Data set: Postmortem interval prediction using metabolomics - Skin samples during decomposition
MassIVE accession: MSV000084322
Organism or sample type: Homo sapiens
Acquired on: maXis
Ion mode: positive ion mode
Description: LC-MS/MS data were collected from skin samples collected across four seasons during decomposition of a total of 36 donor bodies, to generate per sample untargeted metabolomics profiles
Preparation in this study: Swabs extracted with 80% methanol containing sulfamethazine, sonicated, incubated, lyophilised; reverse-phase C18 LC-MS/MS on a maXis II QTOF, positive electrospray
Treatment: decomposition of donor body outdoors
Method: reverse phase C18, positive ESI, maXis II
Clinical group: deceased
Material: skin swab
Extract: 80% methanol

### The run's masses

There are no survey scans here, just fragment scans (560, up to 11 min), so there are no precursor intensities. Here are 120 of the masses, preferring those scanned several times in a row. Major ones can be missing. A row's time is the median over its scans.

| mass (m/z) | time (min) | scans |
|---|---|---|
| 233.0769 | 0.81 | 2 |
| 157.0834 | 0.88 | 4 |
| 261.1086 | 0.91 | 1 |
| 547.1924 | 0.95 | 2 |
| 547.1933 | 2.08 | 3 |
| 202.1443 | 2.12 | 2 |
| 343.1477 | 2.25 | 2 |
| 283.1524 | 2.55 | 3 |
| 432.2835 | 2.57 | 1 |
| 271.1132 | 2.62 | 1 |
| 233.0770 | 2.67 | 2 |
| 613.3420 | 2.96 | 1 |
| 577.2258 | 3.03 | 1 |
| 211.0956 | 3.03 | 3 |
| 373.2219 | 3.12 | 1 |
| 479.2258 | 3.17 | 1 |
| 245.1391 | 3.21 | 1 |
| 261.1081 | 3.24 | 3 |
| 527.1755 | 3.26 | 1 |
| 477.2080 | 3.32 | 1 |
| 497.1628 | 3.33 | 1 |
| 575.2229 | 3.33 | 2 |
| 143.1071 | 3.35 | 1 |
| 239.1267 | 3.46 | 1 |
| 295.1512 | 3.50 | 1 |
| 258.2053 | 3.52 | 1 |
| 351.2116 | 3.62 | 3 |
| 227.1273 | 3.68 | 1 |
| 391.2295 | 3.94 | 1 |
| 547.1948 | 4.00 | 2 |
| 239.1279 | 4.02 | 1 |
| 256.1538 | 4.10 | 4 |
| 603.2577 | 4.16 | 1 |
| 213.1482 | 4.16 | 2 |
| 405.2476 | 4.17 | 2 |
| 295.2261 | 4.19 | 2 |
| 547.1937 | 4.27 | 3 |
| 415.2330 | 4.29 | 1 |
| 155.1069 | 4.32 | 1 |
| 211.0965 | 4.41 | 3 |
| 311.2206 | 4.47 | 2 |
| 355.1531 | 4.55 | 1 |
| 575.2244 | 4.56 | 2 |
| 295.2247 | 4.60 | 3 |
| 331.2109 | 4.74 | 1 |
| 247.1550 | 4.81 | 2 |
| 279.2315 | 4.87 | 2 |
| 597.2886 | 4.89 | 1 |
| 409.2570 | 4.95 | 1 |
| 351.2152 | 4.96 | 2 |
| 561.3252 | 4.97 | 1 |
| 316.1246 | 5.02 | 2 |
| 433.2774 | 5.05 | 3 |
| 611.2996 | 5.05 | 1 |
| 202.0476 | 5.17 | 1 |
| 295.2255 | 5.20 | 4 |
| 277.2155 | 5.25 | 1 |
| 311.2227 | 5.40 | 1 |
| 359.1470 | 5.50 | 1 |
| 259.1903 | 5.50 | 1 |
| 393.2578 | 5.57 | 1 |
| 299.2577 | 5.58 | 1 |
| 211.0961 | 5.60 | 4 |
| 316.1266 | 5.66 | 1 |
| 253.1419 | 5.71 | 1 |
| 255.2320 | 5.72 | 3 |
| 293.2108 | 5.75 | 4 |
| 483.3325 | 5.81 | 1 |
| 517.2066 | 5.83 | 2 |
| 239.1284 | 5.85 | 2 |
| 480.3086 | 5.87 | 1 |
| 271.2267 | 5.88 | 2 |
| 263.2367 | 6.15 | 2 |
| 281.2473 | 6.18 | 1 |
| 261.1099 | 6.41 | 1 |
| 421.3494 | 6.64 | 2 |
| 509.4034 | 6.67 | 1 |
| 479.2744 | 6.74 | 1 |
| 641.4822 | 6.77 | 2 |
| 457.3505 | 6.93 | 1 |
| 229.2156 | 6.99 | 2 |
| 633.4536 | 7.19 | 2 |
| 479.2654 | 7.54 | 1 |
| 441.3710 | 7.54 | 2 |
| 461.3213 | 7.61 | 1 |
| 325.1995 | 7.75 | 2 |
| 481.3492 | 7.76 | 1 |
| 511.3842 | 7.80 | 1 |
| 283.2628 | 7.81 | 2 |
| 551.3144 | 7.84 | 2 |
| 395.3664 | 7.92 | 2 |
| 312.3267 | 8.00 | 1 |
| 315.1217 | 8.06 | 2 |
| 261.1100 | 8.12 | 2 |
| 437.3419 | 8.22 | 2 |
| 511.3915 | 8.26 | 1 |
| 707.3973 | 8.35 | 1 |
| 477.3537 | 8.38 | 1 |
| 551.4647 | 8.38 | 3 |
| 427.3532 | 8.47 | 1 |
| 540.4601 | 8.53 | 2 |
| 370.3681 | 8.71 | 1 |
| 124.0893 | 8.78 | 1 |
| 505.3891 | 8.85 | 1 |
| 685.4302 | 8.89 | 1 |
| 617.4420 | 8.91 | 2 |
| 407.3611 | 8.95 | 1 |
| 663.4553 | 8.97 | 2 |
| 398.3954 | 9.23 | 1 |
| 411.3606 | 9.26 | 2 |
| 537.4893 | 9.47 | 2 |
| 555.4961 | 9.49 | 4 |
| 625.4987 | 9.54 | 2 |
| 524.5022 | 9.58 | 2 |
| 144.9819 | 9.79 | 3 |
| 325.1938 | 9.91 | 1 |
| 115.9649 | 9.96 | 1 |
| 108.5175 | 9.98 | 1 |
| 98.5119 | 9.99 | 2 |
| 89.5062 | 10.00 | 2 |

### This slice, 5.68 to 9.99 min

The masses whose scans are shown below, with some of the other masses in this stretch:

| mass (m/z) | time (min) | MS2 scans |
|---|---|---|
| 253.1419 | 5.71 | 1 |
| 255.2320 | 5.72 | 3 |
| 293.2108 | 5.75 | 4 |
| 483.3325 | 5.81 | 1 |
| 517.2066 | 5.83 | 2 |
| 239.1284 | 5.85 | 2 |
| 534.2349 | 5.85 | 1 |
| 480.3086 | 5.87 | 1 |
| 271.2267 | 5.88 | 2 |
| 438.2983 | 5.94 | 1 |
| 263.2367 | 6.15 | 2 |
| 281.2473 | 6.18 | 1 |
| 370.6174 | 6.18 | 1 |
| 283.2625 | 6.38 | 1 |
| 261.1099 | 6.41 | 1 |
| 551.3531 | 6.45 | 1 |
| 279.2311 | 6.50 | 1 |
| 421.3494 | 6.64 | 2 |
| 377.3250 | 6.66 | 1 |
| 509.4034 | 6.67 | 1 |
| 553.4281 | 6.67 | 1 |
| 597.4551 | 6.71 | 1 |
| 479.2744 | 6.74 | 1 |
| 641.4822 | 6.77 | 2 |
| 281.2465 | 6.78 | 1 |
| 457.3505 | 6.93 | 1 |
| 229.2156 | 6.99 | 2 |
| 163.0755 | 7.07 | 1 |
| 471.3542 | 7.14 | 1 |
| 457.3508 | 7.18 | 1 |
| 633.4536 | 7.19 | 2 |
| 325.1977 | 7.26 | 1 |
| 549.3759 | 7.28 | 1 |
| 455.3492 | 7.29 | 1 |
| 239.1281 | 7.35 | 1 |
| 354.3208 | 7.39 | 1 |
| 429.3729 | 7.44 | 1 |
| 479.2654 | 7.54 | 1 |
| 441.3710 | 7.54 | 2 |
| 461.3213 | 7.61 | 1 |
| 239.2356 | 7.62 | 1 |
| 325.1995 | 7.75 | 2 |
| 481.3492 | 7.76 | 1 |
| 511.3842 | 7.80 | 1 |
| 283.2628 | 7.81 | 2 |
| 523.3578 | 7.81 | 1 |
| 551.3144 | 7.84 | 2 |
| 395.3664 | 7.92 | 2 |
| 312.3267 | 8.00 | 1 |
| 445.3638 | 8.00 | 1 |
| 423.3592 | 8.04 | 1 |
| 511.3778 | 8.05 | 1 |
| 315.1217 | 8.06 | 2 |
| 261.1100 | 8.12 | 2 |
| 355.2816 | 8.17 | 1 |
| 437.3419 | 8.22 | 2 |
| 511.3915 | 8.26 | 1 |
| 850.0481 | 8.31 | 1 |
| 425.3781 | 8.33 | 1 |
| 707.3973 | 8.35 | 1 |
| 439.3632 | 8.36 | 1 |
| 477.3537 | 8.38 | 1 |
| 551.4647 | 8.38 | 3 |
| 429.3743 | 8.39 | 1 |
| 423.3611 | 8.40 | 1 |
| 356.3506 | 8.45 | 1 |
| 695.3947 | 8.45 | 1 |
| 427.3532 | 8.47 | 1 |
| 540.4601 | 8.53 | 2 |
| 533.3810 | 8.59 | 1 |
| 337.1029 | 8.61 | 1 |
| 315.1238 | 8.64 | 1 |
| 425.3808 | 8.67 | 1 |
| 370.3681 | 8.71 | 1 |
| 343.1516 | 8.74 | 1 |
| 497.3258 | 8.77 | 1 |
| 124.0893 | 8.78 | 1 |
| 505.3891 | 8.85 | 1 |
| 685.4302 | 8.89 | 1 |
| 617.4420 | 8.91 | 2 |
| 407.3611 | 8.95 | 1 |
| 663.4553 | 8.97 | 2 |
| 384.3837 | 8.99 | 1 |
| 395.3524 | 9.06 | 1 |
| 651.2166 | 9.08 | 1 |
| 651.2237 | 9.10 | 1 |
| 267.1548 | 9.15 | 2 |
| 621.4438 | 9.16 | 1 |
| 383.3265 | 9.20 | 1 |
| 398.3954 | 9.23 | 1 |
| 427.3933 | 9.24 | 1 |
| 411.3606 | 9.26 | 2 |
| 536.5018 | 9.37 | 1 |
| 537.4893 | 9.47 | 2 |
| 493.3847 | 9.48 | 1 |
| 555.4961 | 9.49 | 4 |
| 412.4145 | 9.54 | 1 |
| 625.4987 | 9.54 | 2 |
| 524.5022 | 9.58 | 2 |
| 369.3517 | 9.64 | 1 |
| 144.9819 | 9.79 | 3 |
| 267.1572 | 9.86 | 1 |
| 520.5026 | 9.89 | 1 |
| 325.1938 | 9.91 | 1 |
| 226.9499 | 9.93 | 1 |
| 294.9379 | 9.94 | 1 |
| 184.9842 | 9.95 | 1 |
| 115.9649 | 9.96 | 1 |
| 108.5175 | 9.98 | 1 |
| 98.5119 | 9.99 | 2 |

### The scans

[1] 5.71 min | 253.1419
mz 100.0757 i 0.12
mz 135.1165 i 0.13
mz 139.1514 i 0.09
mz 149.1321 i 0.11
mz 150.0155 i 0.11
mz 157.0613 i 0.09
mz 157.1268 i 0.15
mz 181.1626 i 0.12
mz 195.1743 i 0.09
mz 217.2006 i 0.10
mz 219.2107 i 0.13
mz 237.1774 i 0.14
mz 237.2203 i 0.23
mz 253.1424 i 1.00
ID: Best ion formula, uncertain: C14H21O4+. This scan alone may not settle the call.

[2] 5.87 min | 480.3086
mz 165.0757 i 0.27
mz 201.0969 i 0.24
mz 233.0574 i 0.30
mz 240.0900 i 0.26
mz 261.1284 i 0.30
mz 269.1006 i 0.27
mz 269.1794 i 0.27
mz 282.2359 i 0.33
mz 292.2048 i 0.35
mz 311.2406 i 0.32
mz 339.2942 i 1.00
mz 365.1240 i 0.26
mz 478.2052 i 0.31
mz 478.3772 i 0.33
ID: [M+H]+ of LPE 18:1, C23H46NO7P (rule-based lipid annotation).
Peak assignments: m/z 311.2406 C22H31O+; m/z 292.2048 C14H31NO3P+

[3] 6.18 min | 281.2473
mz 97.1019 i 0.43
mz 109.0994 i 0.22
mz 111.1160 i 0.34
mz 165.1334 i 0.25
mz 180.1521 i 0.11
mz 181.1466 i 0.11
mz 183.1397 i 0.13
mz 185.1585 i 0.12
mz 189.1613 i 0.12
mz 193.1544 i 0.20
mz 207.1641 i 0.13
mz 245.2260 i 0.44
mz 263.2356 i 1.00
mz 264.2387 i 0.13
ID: The ion is C18H33O2+. (p = 0.99).
Peak assignments: m/z 263.2356 C18H31O+; m/z 245.2260 C18H29+; m/z 183.1397 C11H19O2+; m/z 111.1160 C8H15+; m/z 97.1019 C7H13+

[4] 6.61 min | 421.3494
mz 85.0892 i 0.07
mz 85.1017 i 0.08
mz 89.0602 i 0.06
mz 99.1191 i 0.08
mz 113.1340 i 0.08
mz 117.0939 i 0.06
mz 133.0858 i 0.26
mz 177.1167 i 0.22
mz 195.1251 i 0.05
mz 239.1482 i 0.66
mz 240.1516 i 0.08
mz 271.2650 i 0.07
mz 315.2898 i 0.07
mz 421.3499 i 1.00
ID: C23H49O6+; most likely C23H48O6 as [M+H]+. No structure assigned. (p = 0.92).
Peak assignments: m/z 421.3499 C23H49O6+ (precursor); m/z 315.2898 C19H39O3+; m/z 271.2650 C17H35O2+; m/z 239.1482 C10H23O6+; m/z 113.1340 C8H17+; m/z 85.1017 C6H13+
Ranked candidates for C23H48O6 [M+H]+: 2-[2-[2-[2-(2-tridecoxyethoxy)ethoxy]ethoxy]ethoxy]ethanol, CCCCCCCCCCCCCOCCOCCOCCOCCOCCO: 0.46; CC(C)CC(C)CC(C)CC(C)COCCOCCOCCOCCOCCO: 0.04; CC(C)CC(C)CCCC(C)CCOCCOCCOCCOCCOCCO: 0.03; not listed: 0.47

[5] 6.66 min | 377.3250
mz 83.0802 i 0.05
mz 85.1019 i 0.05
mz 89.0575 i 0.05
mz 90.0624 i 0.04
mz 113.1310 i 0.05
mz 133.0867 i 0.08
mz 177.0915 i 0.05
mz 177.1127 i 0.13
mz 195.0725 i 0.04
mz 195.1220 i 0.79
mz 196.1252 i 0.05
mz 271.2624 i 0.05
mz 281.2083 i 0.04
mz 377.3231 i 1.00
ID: C21H45O5+; most likely C21H44O5 as [M+H]+. No structure assigned. (p = 0.95). Class: Organooxygen compounds.
Peak assignments: m/z 377.3231 C21H45O5+ (precursor); m/z 271.2624 C17H35O2+; m/z 195.1220 C8H19O5+; m/z 113.1310 C8H17+; m/z 85.1019 C6H13+
Ranked candidates for C21H44O5 [M+H]+: 2-[2-[2-(2-tridecoxyethoxy)ethoxy]ethoxy]ethanol, CCCCCCCCCCCCCOCCOCCOCCOCCO: 0.38; 2-[2-[2-(2-tridecan-5-yloxyethoxy)ethoxy]ethoxy]ethanol, CCCCCCCCC(CCCC)OCCOCCOCCOCCO: 0.04; 1-[2-[2-[2-(2-pentoxyethoxy)ethoxy]ethoxy]ethoxy]octane, CCCCCCCCOCCOCCOCCOCCOCCCCC: 0.04; 1-[2-[2-[2-(2-hexoxyethoxy)ethoxy]ethoxy]ethoxy]heptane, CCCCCCCOCCOCCOCCOCCOCCCCCC: 0.04; 2-[2-[2-(2-tridecan-6-yloxyethoxy)ethoxy]ethoxy]ethanol, CCCCCCCC(CCCCC)OCCOCCOCCOCCO: 0.04; not listed: 0.46

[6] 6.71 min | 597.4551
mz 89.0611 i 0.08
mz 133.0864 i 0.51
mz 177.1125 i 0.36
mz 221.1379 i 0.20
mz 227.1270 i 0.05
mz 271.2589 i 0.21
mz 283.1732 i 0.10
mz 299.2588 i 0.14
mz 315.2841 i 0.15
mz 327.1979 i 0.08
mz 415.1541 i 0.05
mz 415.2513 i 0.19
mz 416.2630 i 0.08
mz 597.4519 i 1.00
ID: C31H65O10+; most likely C31H64O10 as [M+H]+. No structure assigned. (p = 0.93).
Peak assignments: m/z 597.4519 C31H65O10+ (precursor); m/z 415.2513 C18H39O10+; m/z 299.2588 C18H35O3+; m/z 283.1732 C12H27O7+; m/z 227.1270 C12H19O4+; m/z 221.1379 C10H21O5+; m/z 177.1125 C8H17O4+; m/z 133.0864 C6H13O3+; m/z 89.0611 C4H9O2+
Ranked candidates for C31H64O10 [M+H]+: CCCCCCCCCCCCCOCCOCCOCCOCCOCCOCCOCCOCCOCCO: 0.16; CC(C)CCCCCCCCCCOCCOCCOCCOCCOCCOCCOCCOCCOCCO: 0.05; not listed: 0.79

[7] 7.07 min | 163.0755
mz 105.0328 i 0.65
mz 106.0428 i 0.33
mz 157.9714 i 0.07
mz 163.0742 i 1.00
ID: C10H11O2+; most likely C10H10O2 as [M+H]+. No structure assigned. (p = 0.92).
Peak assignments: m/z 163.0742 C10H11O2+ (precursor); m/z 105.0328 C7H5O+
Ranked candidates for C10H10O2 [M+H]+: Benzoylacetone, CC(=O)CC(=O)c1ccccc1: 0.40; Allyl benzoate, C=CCOC(=O)c1ccccc1: 0.11; 1-hexa-1,3,5-triynoxybutan-2-ol, C#CC#CC#COCC(O)CC: 0.08; not listed: 0.41

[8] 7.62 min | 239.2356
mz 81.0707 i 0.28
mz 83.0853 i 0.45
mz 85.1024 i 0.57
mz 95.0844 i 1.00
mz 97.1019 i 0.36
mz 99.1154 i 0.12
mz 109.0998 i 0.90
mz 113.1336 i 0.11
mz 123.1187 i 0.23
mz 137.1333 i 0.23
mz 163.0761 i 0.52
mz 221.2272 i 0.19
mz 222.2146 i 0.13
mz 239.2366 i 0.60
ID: The ion is C16H31O+. (p = 1.00).
Peak assignments: m/z 239.2366 C16H31O+ (precursor); m/z 221.2272 C16H29+; m/z 137.1333 C10H17+; m/z 123.1187 C9H15+; m/z 113.1336 C8H17+; m/z 109.0998 C8H13+; m/z 99.1154 C7H15+; m/z 97.1019 C7H13+; m/z 95.0844 C7H11+; m/z 85.1024 C6H13+; m/z 83.0853 C6H11+; m/z 81.0707 C6H9+

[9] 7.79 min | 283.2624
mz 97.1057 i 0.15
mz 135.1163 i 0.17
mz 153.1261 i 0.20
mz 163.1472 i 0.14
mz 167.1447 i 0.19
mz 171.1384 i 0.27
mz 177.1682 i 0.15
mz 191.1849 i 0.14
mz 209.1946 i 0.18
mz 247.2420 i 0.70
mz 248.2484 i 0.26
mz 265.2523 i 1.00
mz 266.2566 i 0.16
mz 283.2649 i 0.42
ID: The ion is C18H35O2+. (p = 1.00).
Peak assignments: m/z 283.2649 C18H35O2+ (precursor); m/z 265.2523 C18H33O+; m/z 247.2420 C18H31+; m/z 171.1384 C10H19O2+; m/z 167.1447 C11H19O+; m/z 153.1261 C10H17O+; m/z 135.1163 C10H15+

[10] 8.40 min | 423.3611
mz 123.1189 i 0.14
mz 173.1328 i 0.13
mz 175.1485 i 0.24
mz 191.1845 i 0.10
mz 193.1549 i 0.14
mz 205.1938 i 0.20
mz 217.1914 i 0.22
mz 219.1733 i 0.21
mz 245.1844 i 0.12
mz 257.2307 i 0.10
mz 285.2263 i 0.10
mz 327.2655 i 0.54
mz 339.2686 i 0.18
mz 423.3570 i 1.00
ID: Candidate ion formulas, none certain: C25H47N2O3+ 0.10. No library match.

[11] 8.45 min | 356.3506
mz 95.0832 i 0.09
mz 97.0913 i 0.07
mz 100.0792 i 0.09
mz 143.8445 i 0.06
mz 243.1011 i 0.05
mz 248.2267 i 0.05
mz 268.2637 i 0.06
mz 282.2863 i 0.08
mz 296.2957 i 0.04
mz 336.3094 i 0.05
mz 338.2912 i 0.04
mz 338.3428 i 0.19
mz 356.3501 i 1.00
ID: Best ion formula, uncertain: C22H46NO2+.

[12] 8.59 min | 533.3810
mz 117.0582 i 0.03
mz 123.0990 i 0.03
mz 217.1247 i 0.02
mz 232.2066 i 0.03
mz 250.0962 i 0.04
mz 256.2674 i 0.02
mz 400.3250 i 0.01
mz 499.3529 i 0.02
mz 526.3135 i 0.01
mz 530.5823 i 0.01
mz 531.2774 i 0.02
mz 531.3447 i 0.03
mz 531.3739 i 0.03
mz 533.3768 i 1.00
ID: Best ion formula, uncertain: C30H54NaO6+. Another ion of the same compound would help confirm this.

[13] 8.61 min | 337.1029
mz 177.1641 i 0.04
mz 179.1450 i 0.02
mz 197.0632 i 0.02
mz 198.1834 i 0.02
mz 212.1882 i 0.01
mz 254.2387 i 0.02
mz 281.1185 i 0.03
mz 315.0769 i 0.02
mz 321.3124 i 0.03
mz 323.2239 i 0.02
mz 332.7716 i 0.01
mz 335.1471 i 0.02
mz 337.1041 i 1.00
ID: Best ion formula, uncertain: C18H18NaO5+. Another ion of the same compound would help confirm this.

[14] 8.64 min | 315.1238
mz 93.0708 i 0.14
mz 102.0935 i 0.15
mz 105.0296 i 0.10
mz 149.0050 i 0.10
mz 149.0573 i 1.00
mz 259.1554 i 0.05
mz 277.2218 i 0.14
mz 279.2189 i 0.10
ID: Tentatively Diethylene glycol dibenzoate, O=C(OCCOCCOC(=O)c1ccccc1)c1ccccc1 (C18H18O5, [M+H]+). Some main peaks are unassigned, so the spectrum may be mixed.

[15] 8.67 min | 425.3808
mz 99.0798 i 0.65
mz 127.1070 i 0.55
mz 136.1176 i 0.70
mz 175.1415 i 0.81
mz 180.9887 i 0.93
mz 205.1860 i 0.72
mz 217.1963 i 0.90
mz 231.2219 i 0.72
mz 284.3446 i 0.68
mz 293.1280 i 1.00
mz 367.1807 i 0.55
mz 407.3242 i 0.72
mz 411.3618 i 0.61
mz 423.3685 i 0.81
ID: Best ion formula, uncertain: C30H49O+. This scan alone may not settle the call. Some main peaks are unassigned, so the spectrum may be mixed.

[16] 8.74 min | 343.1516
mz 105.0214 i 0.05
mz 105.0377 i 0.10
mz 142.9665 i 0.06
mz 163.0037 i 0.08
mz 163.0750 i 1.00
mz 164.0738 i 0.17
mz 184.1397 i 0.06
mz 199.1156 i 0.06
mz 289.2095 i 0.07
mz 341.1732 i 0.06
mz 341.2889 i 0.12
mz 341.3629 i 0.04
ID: Likely Di(propylene glycol) dibenzoate, CC(COCC(C)OC(=O)c1ccccc1)OC(=O)c1ccccc1 (C20H22O5, [M+H]+). This scan alone may not settle the call. (p = 0.76).
Peak assignments: m/z 163.0750 C10H11O2+ from *CC(C)OC(=O)c1ccccc1
Ranked candidates for C20H22O5 [M+H]+: Di(propylene glycol) dibenzoate, CC(COCC(C)OC(=O)c1ccccc1)OC(=O)c1ccccc1: 0.76; 2-(2-benzoyloxypropoxy)propyl benzoate, CC(COC(=O)c1ccccc1)OCC(C)OC(=O)c1ccccc1: 0.04; 3-(3-benzoyloxypropoxy)propyl benzoate, O=C(OCCCOCCCOC(=O)c1ccccc1)c1ccccc1: 0.03; not listed: 0.17

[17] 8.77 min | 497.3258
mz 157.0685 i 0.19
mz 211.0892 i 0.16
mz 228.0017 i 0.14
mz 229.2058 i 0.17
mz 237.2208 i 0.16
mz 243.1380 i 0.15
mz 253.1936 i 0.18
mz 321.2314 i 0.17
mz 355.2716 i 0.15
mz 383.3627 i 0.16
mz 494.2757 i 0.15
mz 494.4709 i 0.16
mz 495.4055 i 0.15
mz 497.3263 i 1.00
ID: Best ion formula, uncertain: C29H46NaO5+. Another ion of the same compound would help confirm this.

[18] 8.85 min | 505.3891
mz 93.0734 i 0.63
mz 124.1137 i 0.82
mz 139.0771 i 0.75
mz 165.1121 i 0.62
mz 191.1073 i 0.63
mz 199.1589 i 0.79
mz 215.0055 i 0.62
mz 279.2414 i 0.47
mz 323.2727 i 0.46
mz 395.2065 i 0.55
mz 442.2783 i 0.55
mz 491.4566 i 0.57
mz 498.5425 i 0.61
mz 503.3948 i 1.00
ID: Fragments with one fitting formula: 124.1137 C8H14N+. Formula: undetermined. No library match.

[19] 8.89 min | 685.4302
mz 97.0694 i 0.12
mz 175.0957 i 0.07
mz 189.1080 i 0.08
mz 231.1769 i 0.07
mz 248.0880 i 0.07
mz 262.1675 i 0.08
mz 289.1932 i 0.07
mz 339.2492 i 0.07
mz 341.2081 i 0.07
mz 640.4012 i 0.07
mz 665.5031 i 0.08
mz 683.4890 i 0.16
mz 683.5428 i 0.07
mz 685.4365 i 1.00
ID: Best ion formula, uncertain: C42H63NaO4P+. Another ion of the same compound would help confirm this.

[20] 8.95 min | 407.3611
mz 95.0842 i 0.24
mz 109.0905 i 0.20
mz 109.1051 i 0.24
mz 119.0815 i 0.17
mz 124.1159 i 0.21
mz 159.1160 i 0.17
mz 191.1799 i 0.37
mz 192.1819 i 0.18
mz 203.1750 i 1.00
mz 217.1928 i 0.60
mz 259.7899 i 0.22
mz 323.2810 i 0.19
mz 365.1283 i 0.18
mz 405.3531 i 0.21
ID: Candidate ion formulas, none certain: C25H47N2O2+ 0.33. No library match.

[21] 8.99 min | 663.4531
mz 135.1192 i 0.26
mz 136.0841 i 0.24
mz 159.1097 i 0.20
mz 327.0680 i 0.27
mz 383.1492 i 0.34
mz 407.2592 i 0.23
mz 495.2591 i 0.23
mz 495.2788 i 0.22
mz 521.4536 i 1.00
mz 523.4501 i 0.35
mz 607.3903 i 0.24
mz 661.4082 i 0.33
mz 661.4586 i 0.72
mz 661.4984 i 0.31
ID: The ion is C42H64O4P+. This scan alone may not settle the call.

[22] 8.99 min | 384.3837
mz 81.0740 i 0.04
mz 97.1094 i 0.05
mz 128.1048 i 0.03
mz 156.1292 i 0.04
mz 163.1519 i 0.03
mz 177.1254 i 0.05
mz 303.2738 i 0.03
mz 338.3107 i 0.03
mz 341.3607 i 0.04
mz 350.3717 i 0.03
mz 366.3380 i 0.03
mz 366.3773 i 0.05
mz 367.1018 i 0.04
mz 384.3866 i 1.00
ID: The ion is C24H50NO2+. This scan alone may not settle the call.

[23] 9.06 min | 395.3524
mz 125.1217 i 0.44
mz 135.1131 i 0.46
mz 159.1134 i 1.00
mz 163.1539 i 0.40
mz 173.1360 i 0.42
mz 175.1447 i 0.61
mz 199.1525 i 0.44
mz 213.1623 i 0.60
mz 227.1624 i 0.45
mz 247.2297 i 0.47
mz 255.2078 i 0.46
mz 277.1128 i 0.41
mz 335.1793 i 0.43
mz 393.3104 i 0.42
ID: Fragments with one fitting formula: 163.1539 C6H19N4O+. Formula: undetermined. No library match.

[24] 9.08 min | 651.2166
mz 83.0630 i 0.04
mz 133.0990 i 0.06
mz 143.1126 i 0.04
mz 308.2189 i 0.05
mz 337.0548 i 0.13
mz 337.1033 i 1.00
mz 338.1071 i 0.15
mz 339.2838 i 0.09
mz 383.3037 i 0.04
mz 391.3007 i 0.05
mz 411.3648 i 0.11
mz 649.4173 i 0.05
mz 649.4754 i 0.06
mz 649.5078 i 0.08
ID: The ion is C36H36NaO10+. This scan alone may not settle the call. (p = 0.96)

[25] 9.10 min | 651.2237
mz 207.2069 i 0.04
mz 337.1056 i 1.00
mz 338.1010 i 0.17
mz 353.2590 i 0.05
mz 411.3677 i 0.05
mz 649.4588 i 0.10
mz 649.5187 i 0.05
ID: The ion is C36H36NaO10+. This scan alone may not settle the call. (p = 0.93)

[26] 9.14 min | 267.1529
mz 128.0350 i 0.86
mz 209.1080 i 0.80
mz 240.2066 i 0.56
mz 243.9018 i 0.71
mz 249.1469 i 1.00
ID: Best ion formula, uncertain: C13H24NaO4+. This scan alone may not settle the call.

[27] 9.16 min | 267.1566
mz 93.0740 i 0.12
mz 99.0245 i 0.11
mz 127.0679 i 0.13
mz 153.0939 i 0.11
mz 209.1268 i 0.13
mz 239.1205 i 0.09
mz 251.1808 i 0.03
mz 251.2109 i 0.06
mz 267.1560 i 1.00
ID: Best ion formula, uncertain: C15H23O4+. This scan alone may not settle the call.

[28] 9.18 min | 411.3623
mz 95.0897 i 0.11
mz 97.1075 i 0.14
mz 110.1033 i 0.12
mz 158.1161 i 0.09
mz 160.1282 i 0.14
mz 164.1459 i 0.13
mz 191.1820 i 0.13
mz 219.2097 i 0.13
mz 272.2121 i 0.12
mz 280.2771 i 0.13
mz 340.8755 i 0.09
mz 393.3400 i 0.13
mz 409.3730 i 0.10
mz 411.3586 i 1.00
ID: Best ion formula, uncertain: C29H47O+. This scan alone may not settle the call.

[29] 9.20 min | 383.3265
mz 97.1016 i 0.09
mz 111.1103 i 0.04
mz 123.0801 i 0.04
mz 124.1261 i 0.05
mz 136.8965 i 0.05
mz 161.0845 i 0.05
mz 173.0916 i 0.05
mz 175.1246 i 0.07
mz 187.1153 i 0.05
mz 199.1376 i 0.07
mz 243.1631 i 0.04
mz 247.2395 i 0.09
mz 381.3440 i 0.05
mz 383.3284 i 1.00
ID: Fragments with one fitting formula: 97.1016 C7H13+. Candidate ion formulas, none certain: C22H43N2O3+ 0.19. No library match.

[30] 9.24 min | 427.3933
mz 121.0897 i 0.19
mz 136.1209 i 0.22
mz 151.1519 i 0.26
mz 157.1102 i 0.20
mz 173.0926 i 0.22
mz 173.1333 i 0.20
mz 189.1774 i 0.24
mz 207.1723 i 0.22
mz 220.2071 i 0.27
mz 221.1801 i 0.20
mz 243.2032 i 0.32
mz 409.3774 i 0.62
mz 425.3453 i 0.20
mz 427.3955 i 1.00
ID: Best ion formula, uncertain: C30H51O+. Some main peaks are unassigned, so the spectrum may be mixed.

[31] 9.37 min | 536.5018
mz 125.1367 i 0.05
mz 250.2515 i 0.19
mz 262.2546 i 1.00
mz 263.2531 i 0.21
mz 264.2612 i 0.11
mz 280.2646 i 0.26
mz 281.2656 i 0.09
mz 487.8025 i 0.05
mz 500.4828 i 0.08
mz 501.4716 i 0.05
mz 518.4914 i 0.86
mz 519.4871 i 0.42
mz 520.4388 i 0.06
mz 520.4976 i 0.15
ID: C34H66NO3+; most likely C34H65NO3 as [M+H]+. No structure assigned. (p = 0.96).
Peak assignments: m/z 518.4914 C34H64NO2+; m/z 501.4716 C34H61O2+; m/z 500.4828 C34H62NO+; m/z 280.2646 C18H34NO+; m/z 262.2546 C18H32N+; m/z 250.2515 C17H32N+

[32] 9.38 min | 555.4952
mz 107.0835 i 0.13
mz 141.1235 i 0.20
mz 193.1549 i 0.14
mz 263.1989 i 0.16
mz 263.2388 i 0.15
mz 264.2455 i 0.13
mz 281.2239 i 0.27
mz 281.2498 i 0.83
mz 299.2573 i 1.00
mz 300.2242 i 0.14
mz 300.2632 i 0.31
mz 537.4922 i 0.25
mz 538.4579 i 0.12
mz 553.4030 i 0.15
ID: Best ion formula, uncertain: C34H67O5+. (p = 0.83).
Peak assignments: m/z 537.4922 C34H65O4+; m/z 299.2573 C18H35O3+; m/z 281.2498 C18H33O2+; m/z 281.2239 C21H29+; m/z 263.2388 C18H31O+; m/z 263.1989 C17H27O2+
Ranked candidates for C34H66O5 [M+H]+: ethyl 2-hexadecanoyloxy-16-hydroxyhexadecanoate, CCCCCCCCCCCCCCCC(=O)OC(CCCCCCCCCCCCCCO)C(=O)OCC: 0.06; not listed: 0.94

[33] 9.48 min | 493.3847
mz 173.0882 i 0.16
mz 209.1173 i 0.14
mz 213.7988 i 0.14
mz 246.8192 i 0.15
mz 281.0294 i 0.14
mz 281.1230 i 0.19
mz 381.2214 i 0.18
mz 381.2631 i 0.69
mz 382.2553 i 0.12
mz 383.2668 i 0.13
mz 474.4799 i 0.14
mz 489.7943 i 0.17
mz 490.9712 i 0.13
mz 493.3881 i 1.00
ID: Best ion formula, uncertain: C28H54NaO5+. This scan alone may not settle the call.

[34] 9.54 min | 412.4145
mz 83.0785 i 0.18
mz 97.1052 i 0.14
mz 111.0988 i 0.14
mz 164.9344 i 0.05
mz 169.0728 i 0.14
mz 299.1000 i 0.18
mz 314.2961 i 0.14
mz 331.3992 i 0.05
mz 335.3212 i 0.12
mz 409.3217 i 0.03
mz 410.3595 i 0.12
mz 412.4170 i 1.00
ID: Best ion formula, uncertain: C26H54NO2+. This scan alone may not settle the call.

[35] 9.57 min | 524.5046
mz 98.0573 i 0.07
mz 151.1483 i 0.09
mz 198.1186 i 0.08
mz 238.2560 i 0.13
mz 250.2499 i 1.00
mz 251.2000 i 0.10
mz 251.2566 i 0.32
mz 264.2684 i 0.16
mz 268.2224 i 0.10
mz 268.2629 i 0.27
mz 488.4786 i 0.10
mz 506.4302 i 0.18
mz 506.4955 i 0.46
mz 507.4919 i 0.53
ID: Best ion formula, uncertain: C33H66NO3+. Some main peaks are unassigned, so the spectrum may be mixed.

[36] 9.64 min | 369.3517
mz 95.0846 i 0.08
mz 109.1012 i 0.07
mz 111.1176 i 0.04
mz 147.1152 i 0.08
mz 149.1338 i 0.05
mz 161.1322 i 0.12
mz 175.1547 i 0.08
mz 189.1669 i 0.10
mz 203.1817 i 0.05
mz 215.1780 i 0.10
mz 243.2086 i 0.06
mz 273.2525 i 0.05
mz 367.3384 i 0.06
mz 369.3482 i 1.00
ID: Best ion formula, uncertain: C27H45+.

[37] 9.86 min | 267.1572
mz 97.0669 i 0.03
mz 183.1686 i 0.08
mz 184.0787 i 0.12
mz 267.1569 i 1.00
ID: The ion is C13H24NaO4+. This scan alone may not settle the call.

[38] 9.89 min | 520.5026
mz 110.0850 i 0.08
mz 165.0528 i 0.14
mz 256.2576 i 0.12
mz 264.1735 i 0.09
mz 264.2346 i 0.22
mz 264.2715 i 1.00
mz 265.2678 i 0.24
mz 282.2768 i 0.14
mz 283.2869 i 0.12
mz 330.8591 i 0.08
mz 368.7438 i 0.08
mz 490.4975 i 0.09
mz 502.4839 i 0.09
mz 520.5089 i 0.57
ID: Best ion formula, uncertain: C34H66NO2+. (p = 0.71).
Peak assignments: m/z 520.5089 C34H66NO2+ (precursor); m/z 490.4975 C33H64NO+; m/z 282.2768 C18H36NO+; m/z 264.2715 C18H34N+; m/z 264.2346 C17H30NO+

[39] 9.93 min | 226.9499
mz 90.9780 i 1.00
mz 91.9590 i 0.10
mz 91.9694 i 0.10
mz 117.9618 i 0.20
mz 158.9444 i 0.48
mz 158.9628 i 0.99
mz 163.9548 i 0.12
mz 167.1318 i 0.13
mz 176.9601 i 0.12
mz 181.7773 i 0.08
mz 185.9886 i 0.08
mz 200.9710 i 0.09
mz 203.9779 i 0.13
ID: Reads as salt cluster ion. This scan alone may not settle the call. (p = 0.95)

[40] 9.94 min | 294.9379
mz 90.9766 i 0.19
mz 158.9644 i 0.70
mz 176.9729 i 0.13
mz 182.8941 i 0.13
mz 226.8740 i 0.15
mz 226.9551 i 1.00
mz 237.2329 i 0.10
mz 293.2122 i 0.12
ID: Reads as salt cluster ion. (p = 0.97)

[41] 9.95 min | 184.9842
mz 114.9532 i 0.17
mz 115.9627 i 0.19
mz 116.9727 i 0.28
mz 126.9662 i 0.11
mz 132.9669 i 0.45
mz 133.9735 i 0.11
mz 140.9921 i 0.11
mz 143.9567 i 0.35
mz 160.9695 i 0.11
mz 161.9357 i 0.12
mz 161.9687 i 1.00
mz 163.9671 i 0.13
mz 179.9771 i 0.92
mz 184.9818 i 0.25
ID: Reads as inorganic or metal-containing ion. This scan alone may not settle the call. (p = 0.78)

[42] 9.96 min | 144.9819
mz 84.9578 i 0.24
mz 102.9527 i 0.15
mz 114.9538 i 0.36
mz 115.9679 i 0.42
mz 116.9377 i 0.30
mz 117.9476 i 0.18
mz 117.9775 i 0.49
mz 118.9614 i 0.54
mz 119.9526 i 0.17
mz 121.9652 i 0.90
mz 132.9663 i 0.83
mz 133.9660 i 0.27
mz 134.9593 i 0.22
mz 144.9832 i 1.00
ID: Best ion formula, uncertain: C5H2N2NaS+. This scan alone may not settle the call. Some main peaks are unassigned, so the spectrum may be mixed.

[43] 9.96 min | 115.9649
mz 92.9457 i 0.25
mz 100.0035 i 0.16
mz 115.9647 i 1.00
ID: Reads as inorganic or metal-containing ion. This scan alone may not settle the call. (p = 0.77)

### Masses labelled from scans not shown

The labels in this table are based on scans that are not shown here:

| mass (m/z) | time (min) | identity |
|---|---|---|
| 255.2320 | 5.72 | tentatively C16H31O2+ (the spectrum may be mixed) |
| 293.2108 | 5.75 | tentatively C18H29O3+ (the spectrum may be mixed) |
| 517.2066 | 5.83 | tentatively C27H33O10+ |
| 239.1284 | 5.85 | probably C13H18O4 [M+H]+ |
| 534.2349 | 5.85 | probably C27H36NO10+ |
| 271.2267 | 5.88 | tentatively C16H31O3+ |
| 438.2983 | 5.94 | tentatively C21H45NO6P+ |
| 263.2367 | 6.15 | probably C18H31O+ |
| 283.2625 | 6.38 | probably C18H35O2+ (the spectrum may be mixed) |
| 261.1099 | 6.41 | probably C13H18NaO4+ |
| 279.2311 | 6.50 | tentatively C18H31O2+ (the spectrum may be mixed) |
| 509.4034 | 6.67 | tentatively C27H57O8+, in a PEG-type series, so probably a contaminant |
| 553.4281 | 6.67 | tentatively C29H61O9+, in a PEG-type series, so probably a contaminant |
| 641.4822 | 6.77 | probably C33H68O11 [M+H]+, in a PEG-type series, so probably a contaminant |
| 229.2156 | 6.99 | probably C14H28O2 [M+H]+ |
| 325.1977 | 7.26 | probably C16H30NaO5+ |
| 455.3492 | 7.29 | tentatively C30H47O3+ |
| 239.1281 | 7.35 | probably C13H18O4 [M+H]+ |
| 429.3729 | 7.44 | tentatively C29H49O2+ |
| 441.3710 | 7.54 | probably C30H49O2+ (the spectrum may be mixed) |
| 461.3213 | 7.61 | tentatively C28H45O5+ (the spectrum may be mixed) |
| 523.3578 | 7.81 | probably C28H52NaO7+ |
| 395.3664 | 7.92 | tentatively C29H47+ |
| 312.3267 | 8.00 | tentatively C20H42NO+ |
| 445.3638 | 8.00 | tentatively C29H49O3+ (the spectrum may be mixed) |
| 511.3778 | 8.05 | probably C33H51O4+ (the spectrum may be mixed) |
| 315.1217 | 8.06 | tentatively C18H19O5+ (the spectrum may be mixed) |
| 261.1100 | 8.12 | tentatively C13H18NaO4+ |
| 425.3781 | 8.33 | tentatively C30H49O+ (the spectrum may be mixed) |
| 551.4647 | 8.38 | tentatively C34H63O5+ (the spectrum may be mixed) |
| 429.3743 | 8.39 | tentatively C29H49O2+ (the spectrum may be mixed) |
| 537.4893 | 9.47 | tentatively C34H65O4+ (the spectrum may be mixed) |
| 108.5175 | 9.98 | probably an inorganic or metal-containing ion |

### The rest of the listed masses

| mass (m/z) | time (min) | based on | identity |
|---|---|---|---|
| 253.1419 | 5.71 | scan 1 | tentatively C14H21O4+ |
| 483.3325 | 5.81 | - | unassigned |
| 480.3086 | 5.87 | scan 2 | LPE 18:1, C23H46NO7P [M+H]+ |
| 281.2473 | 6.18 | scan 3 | C18H33O2+ |
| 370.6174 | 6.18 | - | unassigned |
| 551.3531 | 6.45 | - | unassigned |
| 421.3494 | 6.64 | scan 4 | probably C23H48O6 [M+H]+ |
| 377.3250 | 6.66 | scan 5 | probably C21H44O5 [M+H]+ |
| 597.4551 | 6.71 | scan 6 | probably C31H64O10 [M+H]+, in a PEG-type series, so probably a contaminant |
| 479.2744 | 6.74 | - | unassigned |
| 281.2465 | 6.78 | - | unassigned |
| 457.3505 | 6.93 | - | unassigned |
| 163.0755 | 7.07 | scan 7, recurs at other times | probably C10H10O2 [M+H]+ (perhaps background, or a peak's tail) |
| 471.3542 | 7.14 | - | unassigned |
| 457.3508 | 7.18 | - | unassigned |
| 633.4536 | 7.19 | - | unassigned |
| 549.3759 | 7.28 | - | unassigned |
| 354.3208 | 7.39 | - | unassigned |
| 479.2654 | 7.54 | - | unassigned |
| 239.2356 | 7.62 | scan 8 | C16H31O+ |
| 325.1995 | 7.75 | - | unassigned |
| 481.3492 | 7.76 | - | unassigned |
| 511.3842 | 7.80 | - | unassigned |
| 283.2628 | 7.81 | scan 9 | C18H35O2+ |
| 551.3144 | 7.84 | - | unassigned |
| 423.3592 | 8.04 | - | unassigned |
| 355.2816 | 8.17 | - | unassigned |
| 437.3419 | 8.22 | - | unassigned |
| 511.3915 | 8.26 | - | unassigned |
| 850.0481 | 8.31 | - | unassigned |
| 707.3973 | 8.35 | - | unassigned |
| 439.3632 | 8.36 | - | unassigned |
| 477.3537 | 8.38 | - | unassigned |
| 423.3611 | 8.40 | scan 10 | unassigned |
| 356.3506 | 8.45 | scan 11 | tentatively C22H46NO2+ |
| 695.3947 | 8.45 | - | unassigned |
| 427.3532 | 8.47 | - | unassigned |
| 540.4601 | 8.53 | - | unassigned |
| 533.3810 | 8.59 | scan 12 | tentatively C30H54NaO6+ |
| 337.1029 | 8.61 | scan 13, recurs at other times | tentatively C18H18NaO5+ (perhaps background, or a peak's tail) |
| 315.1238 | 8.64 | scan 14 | tentatively Diethylene glycol dibenzoate, C18H18O5 [M+H]+ (the spectrum may be mixed), usually a lab contaminant |
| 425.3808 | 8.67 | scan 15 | tentatively C30H49O+ (the spectrum may be mixed) |
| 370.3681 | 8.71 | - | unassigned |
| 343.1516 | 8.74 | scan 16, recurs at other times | likely Di(propylene glycol) dibenzoate, C20H22O5 [M+H]+, usually a lab contaminant (perhaps background, or a peak's tail) |
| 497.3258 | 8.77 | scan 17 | tentatively C29H46NaO5+ |
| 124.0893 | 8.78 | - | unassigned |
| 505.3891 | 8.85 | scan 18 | unassigned |
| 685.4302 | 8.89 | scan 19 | tentatively C42H63NaO4P+ |
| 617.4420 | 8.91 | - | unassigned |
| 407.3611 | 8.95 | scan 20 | unassigned |
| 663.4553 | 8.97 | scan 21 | probably C42H64O4P+ |
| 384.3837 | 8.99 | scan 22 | probably C24H50NO2+ |
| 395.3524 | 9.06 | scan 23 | unassigned |
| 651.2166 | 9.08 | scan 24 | probably C36H36NaO10+ |
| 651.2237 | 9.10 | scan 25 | probably C36H36NaO10+ |
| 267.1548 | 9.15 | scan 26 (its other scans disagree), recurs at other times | tentatively C13H24NaO4+ (perhaps background, or a peak's tail) |
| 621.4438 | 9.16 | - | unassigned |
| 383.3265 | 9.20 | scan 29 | unassigned |
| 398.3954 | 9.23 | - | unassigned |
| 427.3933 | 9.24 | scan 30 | tentatively C30H51O+ (the spectrum may be mixed) |
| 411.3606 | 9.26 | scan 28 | tentatively C29H47O+ |
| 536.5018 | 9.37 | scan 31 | probably C34H65NO3 [M+H]+ |
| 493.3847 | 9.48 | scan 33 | tentatively C28H54NaO5+ |
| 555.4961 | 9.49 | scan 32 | tentatively C34H67O5+ |
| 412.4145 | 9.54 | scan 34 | tentatively C26H54NO2+ |
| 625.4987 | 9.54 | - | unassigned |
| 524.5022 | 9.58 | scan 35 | tentatively C33H66NO3+ (the spectrum may be mixed) |
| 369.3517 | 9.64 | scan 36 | tentatively C27H45+ |
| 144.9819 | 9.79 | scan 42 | tentatively C5H2N2NaS+ (the spectrum may be mixed) |
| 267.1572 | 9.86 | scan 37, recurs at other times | probably C13H24NaO4+ (perhaps background, or a peak's tail) |
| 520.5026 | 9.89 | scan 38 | tentatively C34H66NO2+ |
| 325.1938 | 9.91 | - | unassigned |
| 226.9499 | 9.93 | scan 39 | probably a salt cluster ion |
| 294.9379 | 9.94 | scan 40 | probably a salt cluster ion |
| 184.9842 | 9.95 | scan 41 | probably an inorganic or metal-containing ion |
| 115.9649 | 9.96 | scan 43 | probably an inorganic or metal-containing ion |
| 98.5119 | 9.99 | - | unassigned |